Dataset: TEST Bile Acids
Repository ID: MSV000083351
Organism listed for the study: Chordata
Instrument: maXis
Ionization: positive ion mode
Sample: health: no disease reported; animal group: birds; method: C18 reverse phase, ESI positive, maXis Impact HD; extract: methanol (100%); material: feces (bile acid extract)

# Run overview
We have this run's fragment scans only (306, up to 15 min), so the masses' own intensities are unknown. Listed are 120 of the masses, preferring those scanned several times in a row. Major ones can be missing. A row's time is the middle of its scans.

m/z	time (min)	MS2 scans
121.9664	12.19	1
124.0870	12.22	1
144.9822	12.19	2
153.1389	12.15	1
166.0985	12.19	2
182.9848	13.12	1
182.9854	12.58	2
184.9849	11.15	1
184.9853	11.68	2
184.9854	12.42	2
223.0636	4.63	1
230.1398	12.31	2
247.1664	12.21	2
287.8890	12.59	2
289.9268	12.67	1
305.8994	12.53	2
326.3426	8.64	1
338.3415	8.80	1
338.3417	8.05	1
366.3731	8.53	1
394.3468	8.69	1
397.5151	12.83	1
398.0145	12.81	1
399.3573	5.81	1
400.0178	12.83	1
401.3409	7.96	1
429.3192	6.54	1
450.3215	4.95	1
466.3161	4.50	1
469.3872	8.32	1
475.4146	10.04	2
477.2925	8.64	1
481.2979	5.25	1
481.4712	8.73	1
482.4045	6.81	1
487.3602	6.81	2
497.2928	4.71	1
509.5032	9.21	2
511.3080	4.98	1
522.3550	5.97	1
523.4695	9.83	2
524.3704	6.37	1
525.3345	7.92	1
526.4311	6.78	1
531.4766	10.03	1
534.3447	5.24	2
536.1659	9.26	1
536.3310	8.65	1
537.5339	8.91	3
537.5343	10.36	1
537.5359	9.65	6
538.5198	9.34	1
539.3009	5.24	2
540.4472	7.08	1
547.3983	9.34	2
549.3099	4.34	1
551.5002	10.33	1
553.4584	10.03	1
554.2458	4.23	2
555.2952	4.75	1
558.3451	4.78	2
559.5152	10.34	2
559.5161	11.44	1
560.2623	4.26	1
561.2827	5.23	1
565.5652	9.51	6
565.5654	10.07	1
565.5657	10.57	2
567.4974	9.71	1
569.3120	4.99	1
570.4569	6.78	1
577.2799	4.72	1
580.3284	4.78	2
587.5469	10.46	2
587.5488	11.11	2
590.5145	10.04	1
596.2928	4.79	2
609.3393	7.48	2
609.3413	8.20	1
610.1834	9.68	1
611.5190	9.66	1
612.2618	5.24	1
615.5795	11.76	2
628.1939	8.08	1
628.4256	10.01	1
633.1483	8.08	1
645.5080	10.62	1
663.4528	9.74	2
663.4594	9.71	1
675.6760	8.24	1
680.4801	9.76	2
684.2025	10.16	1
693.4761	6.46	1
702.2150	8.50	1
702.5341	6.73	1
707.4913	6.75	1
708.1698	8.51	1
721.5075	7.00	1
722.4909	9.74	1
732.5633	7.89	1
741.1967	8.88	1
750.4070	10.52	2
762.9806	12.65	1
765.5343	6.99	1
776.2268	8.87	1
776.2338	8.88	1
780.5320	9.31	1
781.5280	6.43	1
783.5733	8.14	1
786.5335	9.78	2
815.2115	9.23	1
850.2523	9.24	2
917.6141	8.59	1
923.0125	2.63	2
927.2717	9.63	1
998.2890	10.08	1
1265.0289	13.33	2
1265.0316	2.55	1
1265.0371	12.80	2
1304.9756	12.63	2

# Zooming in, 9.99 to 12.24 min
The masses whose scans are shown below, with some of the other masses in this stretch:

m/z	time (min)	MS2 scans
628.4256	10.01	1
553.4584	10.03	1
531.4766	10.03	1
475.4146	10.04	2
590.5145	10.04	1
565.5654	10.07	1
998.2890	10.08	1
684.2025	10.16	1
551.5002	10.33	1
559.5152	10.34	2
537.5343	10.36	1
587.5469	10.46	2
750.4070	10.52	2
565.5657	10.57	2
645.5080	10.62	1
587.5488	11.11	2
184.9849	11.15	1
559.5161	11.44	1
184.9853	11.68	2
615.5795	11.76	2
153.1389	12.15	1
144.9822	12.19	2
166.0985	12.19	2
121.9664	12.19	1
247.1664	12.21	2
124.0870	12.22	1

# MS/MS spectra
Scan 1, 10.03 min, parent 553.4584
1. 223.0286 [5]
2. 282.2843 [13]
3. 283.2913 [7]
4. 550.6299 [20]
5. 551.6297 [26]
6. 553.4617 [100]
Ion formula C35H62NaO3+; adduct and structure open. Another ion of the same compound would help confirm this.

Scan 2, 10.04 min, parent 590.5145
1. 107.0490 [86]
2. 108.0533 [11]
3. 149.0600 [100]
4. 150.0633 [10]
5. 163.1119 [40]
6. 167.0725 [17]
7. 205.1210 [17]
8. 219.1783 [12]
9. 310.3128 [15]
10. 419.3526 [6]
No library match. Tentative formulas, best first: C37H68NO4+ 0.76. Assuming C37H68NO4+: peaks explained: 419.3526 C27H47O3+, 163.1119 C11H15O+, 149.0600 C9H9O2+, 107.0490 C7H7O+.

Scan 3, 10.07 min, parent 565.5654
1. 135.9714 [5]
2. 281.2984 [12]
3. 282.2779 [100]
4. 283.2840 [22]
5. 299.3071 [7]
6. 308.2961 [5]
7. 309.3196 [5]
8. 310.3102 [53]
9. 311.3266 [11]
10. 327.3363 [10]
Best ion formula, uncertain: C36H73N2O2+. This scan alone may not settle the call.

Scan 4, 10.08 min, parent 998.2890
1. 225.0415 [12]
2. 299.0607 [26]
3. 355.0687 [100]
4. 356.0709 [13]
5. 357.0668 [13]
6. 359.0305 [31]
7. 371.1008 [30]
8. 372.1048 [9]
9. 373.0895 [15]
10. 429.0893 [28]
Reads as siloxane background ion.

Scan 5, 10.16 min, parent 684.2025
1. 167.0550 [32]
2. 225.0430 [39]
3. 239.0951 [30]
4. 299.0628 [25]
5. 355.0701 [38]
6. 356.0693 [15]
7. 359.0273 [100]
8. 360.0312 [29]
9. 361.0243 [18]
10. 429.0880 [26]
Reads as siloxane background ion.

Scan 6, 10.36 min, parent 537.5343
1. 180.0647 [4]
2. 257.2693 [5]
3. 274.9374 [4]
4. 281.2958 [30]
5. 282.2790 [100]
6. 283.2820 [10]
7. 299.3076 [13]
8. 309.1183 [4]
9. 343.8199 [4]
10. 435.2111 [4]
[M+H]+ of C34H68N2O2; a weak lead is N-[2-(hexadecanoylamino)ethyl]hexadecanamide, CCCCCCCCCCCCCCCC(=O)NCCNC(=O)CCCCCCCCCCCCCCC or something close to it. This scan alone may not settle the call.
Peak assignments:
281.2958 C18H37N2+
282.2790 C18H36NO+

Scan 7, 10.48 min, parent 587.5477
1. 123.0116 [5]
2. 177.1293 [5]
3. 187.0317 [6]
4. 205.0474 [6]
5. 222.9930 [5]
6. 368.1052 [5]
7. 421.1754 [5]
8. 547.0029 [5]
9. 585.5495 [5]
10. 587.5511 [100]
Ion formula C36H72N2NaO2+; adduct and structure open. Another ion of the same compound would help confirm this.

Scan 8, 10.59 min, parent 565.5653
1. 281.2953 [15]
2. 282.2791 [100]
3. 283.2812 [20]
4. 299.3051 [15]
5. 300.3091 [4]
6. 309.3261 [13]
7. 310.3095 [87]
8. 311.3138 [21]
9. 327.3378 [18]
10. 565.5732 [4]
Likely N-[2-(hexadecanoylamino)ethyl]octadecanamide, CCCCCCCCCCCCCCCCCC(=O)NCCNC(=O)CCCCCCCCCCCCCCC or a close isomer (C36H72N2O2, [M+H]+). Likely class: Fatty Acyls.
Peak assignments:
281.2953 C18H37N2+
282.2791 C18H36NO+
299.3051 C18H39N2O+
309.3261 C20H41N2+
310.3095 C20H40NO+
327.3378 C20H43N2O+
565.5732 C36H73N2O2+ (precursor)

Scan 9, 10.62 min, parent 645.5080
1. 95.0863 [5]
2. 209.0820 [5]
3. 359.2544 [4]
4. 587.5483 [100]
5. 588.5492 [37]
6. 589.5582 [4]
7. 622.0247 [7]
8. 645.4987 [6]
Reads as inorganic or metal-containing ion. This scan alone may not settle the call.

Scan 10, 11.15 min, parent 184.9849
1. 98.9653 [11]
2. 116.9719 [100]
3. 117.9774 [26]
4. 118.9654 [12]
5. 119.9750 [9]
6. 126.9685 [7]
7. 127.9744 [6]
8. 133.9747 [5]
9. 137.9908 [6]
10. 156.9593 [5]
Reads as inorganic or metal-containing ion.

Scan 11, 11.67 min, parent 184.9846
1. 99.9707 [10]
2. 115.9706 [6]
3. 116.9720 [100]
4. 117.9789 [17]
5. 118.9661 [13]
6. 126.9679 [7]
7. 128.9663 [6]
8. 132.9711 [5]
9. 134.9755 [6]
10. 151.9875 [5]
Reads as inorganic or metal-containing ion.

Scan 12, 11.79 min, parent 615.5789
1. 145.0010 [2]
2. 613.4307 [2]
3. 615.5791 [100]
Ion formula C38H76N2NaO2+; adduct and structure open. Another ion of the same compound would help confirm this.

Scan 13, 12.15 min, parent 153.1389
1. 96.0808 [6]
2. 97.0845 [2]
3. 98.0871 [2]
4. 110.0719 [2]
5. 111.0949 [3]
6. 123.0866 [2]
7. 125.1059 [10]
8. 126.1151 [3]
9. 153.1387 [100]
Ion formula C9H17N2+; adduct and structure open. This scan alone may not settle the call.

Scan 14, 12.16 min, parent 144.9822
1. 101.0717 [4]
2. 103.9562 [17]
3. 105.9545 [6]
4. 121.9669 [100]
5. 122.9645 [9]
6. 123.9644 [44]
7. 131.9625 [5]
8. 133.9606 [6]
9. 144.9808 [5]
Reads as inorganic or metal-containing ion.

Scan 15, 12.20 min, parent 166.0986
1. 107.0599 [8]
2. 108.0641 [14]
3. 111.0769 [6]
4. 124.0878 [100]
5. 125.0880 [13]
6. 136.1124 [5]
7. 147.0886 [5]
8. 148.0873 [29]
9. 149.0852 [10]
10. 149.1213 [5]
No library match. No formula scored well. Mass differences fit H2O to 148.0873, C2H2O to 124.0878. By mass alone: 148.0873 C8H10N3+, 107.0599 C6H7N2+.

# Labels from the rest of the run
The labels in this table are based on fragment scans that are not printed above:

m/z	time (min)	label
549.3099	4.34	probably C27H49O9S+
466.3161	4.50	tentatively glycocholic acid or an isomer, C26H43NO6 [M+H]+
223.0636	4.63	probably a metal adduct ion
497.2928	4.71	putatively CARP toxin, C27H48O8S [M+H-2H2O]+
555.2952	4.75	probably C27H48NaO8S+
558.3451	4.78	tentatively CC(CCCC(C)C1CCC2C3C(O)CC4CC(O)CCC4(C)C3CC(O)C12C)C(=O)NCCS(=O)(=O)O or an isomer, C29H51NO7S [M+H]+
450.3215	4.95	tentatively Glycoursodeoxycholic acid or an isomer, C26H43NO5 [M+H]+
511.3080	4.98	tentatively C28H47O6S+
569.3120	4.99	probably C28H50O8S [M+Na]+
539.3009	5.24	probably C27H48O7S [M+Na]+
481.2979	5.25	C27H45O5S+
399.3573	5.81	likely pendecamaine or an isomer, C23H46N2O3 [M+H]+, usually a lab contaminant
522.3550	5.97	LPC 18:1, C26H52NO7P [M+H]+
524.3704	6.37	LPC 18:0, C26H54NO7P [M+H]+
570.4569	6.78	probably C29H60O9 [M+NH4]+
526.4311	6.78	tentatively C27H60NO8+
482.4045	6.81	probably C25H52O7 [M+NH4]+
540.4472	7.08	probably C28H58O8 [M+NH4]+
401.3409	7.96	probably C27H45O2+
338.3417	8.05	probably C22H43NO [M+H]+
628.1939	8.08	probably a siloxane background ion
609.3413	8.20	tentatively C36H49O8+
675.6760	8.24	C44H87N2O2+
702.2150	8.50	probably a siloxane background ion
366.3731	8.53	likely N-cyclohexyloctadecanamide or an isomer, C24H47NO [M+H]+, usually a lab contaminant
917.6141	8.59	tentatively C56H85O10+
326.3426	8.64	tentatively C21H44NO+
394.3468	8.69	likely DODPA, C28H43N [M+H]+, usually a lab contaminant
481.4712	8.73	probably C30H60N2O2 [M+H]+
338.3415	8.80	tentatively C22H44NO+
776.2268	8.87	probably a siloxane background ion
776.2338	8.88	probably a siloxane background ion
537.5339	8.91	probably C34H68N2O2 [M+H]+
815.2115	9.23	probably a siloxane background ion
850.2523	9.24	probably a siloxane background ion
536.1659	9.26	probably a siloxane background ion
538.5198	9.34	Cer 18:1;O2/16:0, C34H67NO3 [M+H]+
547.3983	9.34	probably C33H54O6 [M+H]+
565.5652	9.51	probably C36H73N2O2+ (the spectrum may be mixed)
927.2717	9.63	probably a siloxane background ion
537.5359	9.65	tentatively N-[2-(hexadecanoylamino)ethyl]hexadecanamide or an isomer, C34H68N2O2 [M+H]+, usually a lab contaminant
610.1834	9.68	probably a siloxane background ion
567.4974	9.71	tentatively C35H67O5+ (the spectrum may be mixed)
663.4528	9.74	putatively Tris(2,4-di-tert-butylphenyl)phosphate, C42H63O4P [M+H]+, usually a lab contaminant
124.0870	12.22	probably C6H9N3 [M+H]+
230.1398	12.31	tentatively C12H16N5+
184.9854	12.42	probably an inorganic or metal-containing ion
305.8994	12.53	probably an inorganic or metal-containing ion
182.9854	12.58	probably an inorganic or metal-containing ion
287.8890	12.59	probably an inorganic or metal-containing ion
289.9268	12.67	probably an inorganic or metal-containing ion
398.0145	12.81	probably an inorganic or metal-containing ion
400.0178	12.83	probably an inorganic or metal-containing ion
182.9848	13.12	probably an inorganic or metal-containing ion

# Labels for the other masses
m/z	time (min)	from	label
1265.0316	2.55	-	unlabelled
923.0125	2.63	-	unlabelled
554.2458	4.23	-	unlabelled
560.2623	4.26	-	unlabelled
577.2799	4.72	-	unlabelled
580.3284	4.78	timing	probably [M+Na]+ of the molecule that gives 558.3451 (C29H51NO7S)
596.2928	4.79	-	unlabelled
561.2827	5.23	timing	probably [M+2Na-H]+ of the molecule that gives 539.3009 (C27H48O7S)
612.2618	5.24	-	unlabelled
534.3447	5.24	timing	probably [M+NH4]+ of the molecule that gives 539.3009 (C27H48O7S)
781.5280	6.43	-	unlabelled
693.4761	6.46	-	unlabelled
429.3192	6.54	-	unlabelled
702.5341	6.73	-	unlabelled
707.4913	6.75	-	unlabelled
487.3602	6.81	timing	probably [M+Na]+ of the molecule that gives 482.4045 (C25H52O7)
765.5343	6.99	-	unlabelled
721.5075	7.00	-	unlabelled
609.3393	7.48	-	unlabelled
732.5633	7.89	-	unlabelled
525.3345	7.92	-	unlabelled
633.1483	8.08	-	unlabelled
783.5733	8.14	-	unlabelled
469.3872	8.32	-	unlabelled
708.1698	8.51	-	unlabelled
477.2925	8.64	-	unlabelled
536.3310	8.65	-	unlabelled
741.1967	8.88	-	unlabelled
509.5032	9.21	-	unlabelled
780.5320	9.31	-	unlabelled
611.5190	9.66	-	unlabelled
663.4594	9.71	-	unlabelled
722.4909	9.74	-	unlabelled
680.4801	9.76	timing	probably [M+NH4]+ of the molecule that gives 663.4528 (putatively Tris(2,4-di-tert-butylphenyl)phosphate), usually a lab contaminant
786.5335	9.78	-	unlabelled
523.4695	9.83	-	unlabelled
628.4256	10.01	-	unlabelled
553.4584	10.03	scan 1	probably C35H62NaO3+
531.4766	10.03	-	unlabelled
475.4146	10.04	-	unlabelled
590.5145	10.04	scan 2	unlabelled
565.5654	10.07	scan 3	tentatively C36H73N2O2+
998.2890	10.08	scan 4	probably a siloxane background ion
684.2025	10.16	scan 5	probably a siloxane background ion
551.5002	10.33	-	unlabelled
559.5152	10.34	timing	probably [M+Na]+ of the molecule that gives 537.5343 (tentatively N-[2-(hexadecanoylamino)ethyl]hexadecanamide or an isomer), usually a lab contaminant
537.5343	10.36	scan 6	tentatively N-[2-(hexadecanoylamino)ethyl]hexadecanamide or an isomer, C34H68N2O2 [M+H]+, usually a lab contaminant
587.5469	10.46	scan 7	probably C36H72N2NaO2+
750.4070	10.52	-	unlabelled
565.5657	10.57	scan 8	likely N-[2-(hexadecanoylamino)ethyl]octadecanamide or an isomer, C36H72N2O2 [M+H]+, usually a lab contaminant
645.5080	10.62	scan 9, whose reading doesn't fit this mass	unlabelled
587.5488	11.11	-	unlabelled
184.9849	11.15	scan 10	probably an inorganic or metal-containing ion
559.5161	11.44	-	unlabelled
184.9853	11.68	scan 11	probably an inorganic or metal-containing ion
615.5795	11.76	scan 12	probably C38H76N2NaO2+
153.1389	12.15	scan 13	probably C9H17N2+
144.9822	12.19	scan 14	probably an inorganic or metal-containing ion
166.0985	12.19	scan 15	unlabelled
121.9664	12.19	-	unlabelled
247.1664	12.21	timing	probably [2M+H]+ of the molecule that gives 124.0870 (C6H9N3)
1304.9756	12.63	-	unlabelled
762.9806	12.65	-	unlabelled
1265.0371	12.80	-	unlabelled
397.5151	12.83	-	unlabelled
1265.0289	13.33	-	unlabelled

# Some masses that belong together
- At 4.78 min, 2 masses probably come from one molecule, tentatively CC(CCCC(C)C1CCC2C3C(O)CC4CC(O)CCC4(C)C3CC(O)C12C)C(=O)NCCS(=O)(=O)O or an isomer (C29H51NO7S): 558.3451 [M+H]+ and 580.3284 [M+Na]+.
- At 5.24 min, 3 masses probably come from one molecule, C27H48O7S: 539.3009 [M+Na]+, 534.3447 [M+NH4]+ and 561.2827 [M+2Na-H]+.
- At 6.81 min, 2 masses probably come from one molecule, C25H52O7: 482.4045 [M+NH4]+ and 487.3602 [M+Na]+.
- At 9.74 min, 2 masses probably come from one molecule, putatively Tris(2,4-di-tert-butylphenyl)phosphate (C42H63O4P), usually a lab contaminant: 663.4528 [M+H]+ and 680.4801 [M+NH4]+.
- At 10.36 min, 2 masses probably come from one molecule, tentatively N-[2-(hexadecanoylamino)ethyl]hexadecanamide or an isomer (C34H68N2O2), usually a lab contaminant: 537.5343 [M+H]+ and 559.5152 [M+Na]+.
- At 12.22 min, 2 masses probably come from one molecule, C6H9N3: 124.0870 [M+H]+ and 247.1664 [2M+H]+.